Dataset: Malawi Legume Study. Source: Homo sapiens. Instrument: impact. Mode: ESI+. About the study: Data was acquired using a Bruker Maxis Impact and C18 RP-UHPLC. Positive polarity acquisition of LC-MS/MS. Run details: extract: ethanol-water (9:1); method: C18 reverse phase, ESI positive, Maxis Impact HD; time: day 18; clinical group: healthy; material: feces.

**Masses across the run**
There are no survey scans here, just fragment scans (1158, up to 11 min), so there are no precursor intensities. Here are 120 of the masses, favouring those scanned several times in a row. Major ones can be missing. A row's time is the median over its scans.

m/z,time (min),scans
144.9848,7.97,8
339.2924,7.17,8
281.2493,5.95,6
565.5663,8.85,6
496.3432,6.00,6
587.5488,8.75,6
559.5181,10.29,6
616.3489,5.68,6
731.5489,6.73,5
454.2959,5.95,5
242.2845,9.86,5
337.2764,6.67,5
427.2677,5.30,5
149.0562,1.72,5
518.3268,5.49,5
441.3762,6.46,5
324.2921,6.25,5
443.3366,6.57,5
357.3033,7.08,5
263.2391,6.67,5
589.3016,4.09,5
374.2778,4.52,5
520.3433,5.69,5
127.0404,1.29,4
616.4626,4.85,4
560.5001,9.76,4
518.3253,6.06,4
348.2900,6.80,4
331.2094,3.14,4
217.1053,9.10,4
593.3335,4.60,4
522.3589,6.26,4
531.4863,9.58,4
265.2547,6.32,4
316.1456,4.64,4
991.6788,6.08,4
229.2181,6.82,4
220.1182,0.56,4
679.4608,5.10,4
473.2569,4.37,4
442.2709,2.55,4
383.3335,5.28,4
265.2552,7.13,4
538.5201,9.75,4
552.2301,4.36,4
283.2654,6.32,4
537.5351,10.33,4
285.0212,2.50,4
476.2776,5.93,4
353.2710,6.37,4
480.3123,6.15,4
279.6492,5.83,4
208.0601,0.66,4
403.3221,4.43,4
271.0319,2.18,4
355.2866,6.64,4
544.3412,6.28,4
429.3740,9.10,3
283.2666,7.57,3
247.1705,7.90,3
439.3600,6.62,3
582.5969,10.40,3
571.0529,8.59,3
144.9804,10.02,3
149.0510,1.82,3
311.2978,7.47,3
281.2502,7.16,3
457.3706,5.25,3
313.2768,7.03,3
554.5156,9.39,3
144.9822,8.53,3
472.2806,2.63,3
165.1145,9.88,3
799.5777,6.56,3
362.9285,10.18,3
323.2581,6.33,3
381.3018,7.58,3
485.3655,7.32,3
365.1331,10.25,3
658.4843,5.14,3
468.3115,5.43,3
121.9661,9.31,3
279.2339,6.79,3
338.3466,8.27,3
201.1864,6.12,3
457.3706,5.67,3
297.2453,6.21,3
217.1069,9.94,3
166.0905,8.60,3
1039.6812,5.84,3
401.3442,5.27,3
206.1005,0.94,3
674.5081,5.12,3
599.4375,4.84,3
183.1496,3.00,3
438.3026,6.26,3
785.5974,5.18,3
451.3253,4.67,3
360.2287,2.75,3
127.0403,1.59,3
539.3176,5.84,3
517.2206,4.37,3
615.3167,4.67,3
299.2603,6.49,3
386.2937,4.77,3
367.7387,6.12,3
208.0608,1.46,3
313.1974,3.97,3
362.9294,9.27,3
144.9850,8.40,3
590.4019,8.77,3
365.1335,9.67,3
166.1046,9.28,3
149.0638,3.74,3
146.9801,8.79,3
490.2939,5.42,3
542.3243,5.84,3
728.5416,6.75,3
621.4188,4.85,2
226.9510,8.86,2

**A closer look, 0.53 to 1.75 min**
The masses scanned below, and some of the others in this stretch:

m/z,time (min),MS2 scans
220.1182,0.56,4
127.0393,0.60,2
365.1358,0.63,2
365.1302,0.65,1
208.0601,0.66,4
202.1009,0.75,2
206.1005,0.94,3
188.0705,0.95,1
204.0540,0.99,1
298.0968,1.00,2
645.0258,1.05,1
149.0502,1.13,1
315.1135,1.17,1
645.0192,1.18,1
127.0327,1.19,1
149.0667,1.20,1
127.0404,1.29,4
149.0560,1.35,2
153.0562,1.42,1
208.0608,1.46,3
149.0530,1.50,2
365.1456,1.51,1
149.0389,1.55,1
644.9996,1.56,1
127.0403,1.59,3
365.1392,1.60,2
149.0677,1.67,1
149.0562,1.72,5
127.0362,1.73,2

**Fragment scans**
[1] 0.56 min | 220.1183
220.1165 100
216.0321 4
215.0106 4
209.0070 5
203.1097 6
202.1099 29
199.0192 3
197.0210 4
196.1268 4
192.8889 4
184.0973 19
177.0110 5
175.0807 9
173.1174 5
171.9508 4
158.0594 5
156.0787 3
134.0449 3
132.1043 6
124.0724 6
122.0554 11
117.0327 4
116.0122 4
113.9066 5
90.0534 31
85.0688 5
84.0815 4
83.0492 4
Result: The ion is C9H18NO5+.

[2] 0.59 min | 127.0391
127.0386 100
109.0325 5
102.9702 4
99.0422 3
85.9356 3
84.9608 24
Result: Tentative composition C6H7O3+. This scan alone may not settle the call.

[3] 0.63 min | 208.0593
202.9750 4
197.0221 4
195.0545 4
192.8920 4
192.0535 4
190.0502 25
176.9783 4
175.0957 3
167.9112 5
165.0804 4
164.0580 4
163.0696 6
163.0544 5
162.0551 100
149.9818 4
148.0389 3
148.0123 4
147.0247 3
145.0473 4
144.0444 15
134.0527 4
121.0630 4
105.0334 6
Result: C10H10NO4+; most likely C10H9NO4 as [M+H]+. No structure assigned. This scan alone may not settle the call.
Peak formulas, by exact mass: m/z 105.0334 C7H5O+; m/z 144.0444 C9H6NO+ loss of CH2O2 + H2O; m/z 162.0551 C9H8NO2+ loss of CH2O2; m/z 190.0502 C10H8NO3+ loss of H2O
Possible structures for C10H9NO4 [M+H]+ (probability): 2-(6-hydroxy-2-oxo-1,3-dihydroindol-3-yl)acetic acid, O=C(O)CC1C(=O)Nc2cc(O)ccc21, p=0.06; 2-(7-hydroxy-2-oxo-1,3-dihydroindol-3-yl)acetic acid, O=C(O)CC1C(=O)Nc2c(O)cccc21, p=0.06; 2-(5-hydroxy-2-oxo-1,3-dihydroindol-3-yl)acetic acid, O=C(O)CC1C(=O)Nc2ccc(O)cc21 (in silico), p=0.04; not listed, p=0.84

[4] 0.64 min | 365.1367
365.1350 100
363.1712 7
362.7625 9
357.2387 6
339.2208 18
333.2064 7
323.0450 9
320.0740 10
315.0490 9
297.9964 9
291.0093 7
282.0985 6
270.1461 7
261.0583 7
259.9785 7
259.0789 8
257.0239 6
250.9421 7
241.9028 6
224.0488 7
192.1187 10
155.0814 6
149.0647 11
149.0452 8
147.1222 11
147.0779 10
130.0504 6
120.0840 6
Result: Tentative composition C20H22NaO5+. This ion alone may not settle the call.

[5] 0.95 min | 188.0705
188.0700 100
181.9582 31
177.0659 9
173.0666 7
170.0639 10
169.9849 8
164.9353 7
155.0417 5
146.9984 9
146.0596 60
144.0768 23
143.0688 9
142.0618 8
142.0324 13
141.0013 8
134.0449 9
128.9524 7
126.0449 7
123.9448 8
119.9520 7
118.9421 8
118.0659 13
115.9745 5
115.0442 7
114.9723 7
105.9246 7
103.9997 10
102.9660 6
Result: The ion is C11H10NO2+.

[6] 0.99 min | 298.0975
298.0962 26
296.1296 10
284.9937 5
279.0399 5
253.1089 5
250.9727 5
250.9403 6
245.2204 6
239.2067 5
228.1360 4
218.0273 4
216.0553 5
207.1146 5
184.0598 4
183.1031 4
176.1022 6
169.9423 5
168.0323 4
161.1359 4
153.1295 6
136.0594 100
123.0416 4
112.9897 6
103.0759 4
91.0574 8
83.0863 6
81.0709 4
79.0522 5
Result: C11H16N5O3S+; most likely C11H15N5O3S as [M+H]+. No structure assigned. This scan alone may not settle the call.
Peak formulas, by exact mass: m/z 81.0709 C6H9+; m/z 83.0863 C6H11+; m/z 91.0574 C4H11S+; m/z 103.0759 C5H11O2+; m/z 216.0553 C6H10N5O2S+ loss of C5H6O; m/z 298.0962 precursor
Possible structures for C11H15N5O3S [M+H]+ (probability): 5'-methylthioadenosine, CSCC1OC(n2cnc3c(N)ncnc32)C(O)C1O, p=0.07; CSC1C(O)C(CO)OC1n1cnc2c(N)ncnc21, p=0.06; 2-(6-aminopurin-9-yl)-5-(1-sulfanylethyl)oxolane-3,4-diol, CC(S)C1OC(n2cnc3c(N)ncnc32)C(O)C1O, p=0.03; not listed, p=0.84

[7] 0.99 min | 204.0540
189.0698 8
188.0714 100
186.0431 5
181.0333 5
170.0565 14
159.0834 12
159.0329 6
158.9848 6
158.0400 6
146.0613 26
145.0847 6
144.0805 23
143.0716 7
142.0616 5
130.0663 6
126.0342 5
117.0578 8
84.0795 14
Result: Likely calcium adduct ion: CaC6H14NO4+.

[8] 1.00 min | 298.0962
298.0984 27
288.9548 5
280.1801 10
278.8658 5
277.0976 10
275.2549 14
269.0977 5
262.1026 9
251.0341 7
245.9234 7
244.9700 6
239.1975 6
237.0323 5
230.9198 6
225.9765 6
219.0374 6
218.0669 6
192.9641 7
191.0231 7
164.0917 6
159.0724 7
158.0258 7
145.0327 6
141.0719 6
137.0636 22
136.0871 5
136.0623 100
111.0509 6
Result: [M+H]+ of C11H15N5O3S; best candidate, uncertain: 5'-methylthioadenosine, CSCC1OC(n2cnc3c(N)ncnc32)C(O)C1O. This scan alone may not settle the call.
Peak formulas, by exact mass: m/z 136.0623 C5H6N5+; m/z 136.0871 C7H10N3+; m/z 145.0327 C6H9O2S+; m/z 218.0669 C9H8N5O2+; m/z 237.0323 C10H9N2O3S+ loss of CH7N3; m/z 298.0984 precursor
Possible structures for C11H15N5O3S [M+H]+ (probability): 5'-methylthioadenosine, CSCC1OC(n2cnc3c(N)ncnc32)C(O)C1O, p=0.51; CSC1C(O)C(CO)OC1n1cnc2c(N)ncnc21, p=0.08; not listed, p=0.41

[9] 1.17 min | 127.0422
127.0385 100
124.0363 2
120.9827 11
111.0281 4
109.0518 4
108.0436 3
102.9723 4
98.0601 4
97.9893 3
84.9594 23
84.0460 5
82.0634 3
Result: Likely inorganic or metal-containing ion.

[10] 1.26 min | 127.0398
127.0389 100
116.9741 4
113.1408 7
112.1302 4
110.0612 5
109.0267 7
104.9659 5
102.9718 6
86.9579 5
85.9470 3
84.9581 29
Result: Tentative composition C6H7O3+.

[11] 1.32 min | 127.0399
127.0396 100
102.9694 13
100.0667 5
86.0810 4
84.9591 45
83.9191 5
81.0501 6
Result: Tentative composition C6H7O3+. This scan alone may not settle the call.

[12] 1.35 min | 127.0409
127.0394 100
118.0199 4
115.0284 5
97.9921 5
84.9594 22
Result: Tentative composition C6H7O3+. This scan alone may not settle the call.

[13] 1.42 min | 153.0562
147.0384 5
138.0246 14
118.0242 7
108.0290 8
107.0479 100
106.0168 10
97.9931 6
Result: The ion is C8H9O3+. This scan alone may not settle the call.
Peak formulas, by exact mass: m/z 107.0479 C7H7O+ loss of CH2O2
Possible structures for C8H8O3 [M+H]+ (probability): 4-hydroxyphenylacetic acid, O=C(O)Cc1ccc(O)cc1, p=0.05; Phenoxyacetic acid, O=C(O)COc1ccccc1, p=0.04; 3-Hydroxyphenylacetic acid, O=C(O)Cc1cccc(O)c1, p=0.03; not listed, p=0.88

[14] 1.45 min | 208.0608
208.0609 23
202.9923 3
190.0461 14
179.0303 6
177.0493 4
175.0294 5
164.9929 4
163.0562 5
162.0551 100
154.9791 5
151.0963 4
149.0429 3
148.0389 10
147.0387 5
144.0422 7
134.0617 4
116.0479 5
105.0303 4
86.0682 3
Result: Tentative composition C10H10NO4+. This scan alone may not settle the call.
Peak formulas, by exact mass: m/z 148.0389 C8H6NO2+ loss of C2H4O2; m/z 162.0551 C9H8NO2+ loss of CH2O2; m/z 208.0609 precursor

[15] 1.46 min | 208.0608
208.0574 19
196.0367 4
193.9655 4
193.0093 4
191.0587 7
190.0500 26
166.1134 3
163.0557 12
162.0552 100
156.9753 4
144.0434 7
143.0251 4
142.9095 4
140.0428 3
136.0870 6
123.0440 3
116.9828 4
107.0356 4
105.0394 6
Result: C10H10NO4+; most likely C10H9NO4 as [M+H]+. No structure assigned. This scan alone may not settle the call.
Peak formulas, by exact mass: m/z 144.0434 C9H6NO+ loss of CH2O2 + H2O; m/z 162.0552 C9H8NO2+ loss of CH2O2; m/z 190.0500 C10H8NO3+ loss of H2O
Possible structures for C10H9NO4 [M+H]+ (probability): 2-(6-hydroxy-2-oxo-1,3-dihydroindol-3-yl)acetic acid, O=C(O)CC1C(=O)Nc2cc(O)ccc21, p=0.15; 2-(5-hydroxy-2-oxo-1,3-dihydroindol-3-yl)acetic acid, O=C(O)CC1C(=O)Nc2ccc(O)cc21 (in silico), p=0.06; not listed, p=0.79

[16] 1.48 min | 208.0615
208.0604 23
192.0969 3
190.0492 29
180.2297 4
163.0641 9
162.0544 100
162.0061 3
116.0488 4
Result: C10H10NO4+; most likely C10H9NO4 as [M+H]+. No structure assigned. This scan alone may not settle the call.
Peak formulas, by exact mass: m/z 162.0544 C9H8NO2+ loss of CH2O2; m/z 190.0492 C10H8NO3+ loss of H2O; m/z 208.0604 precursor
Possible structures for C10H9NO4 [M+H]+ (probability): 2-(6-hydroxy-2-oxo-1,3-dihydroindol-3-yl)acetic acid, O=C(O)CC1C(=O)Nc2cc(O)ccc21, p=0.15; 2-(5-hydroxy-2-oxo-1,3-dihydroindol-3-yl)acetic acid, O=C(O)CC1C(=O)Nc2ccc(O)cc21 (in silico), p=0.06; not listed, p=0.79

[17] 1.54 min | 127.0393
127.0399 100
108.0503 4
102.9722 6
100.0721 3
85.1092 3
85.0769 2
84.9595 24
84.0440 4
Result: Tentative composition C6H7O3+. This scan alone may not settle the call.

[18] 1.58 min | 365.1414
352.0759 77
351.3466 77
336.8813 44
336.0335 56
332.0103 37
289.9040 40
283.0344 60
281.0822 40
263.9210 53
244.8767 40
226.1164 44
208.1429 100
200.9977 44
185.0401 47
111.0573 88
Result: Tentative composition C20H22NaO5+. This ion alone may not settle the call.

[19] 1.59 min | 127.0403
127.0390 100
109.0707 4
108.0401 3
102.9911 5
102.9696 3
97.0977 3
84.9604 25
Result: Tentative composition C6H7O3+.

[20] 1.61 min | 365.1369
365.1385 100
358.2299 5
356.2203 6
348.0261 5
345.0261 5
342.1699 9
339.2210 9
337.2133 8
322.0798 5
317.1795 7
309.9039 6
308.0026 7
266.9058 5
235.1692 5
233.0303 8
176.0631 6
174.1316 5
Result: The ion is C20H22NaO5+. This ion alone may not settle the call.

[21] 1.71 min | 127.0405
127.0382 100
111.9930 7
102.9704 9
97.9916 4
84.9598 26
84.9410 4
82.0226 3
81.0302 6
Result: Tentative composition C6H7O3+. This scan alone may not settle the call.

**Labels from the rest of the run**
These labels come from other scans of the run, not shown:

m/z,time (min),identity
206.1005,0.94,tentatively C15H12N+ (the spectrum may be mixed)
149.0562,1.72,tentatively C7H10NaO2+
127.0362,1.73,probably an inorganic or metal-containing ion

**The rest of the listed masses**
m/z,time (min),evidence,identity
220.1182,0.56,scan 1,probably C9H18NO5+
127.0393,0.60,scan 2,tentatively C6H7O3+
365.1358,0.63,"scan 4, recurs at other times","tentatively C20H22NaO5+ (perhaps background, or a peak's tail)"
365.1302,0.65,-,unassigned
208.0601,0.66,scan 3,probably C10H9NO4 [M+H]+
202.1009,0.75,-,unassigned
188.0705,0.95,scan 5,probably C11H10NO2+
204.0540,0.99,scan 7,probably a calcium adduct ion
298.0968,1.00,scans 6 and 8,"tentatively 5'-methylthioadenosine, C11H15N5O3S [M+H]+"
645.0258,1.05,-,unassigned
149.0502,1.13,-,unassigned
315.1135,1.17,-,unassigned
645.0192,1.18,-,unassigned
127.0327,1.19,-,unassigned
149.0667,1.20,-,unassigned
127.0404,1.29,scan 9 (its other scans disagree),probably an inorganic or metal-containing ion
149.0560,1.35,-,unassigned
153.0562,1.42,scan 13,probably C8H9O3+
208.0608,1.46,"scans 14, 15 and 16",probably C10H9NO4 [M+H]+
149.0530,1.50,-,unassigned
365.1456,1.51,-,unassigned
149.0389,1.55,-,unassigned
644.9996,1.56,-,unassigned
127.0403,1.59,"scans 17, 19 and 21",tentatively C6H7O3+
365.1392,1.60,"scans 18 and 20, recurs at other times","tentatively C20H22NaO5+ (perhaps background, or a peak's tail)"
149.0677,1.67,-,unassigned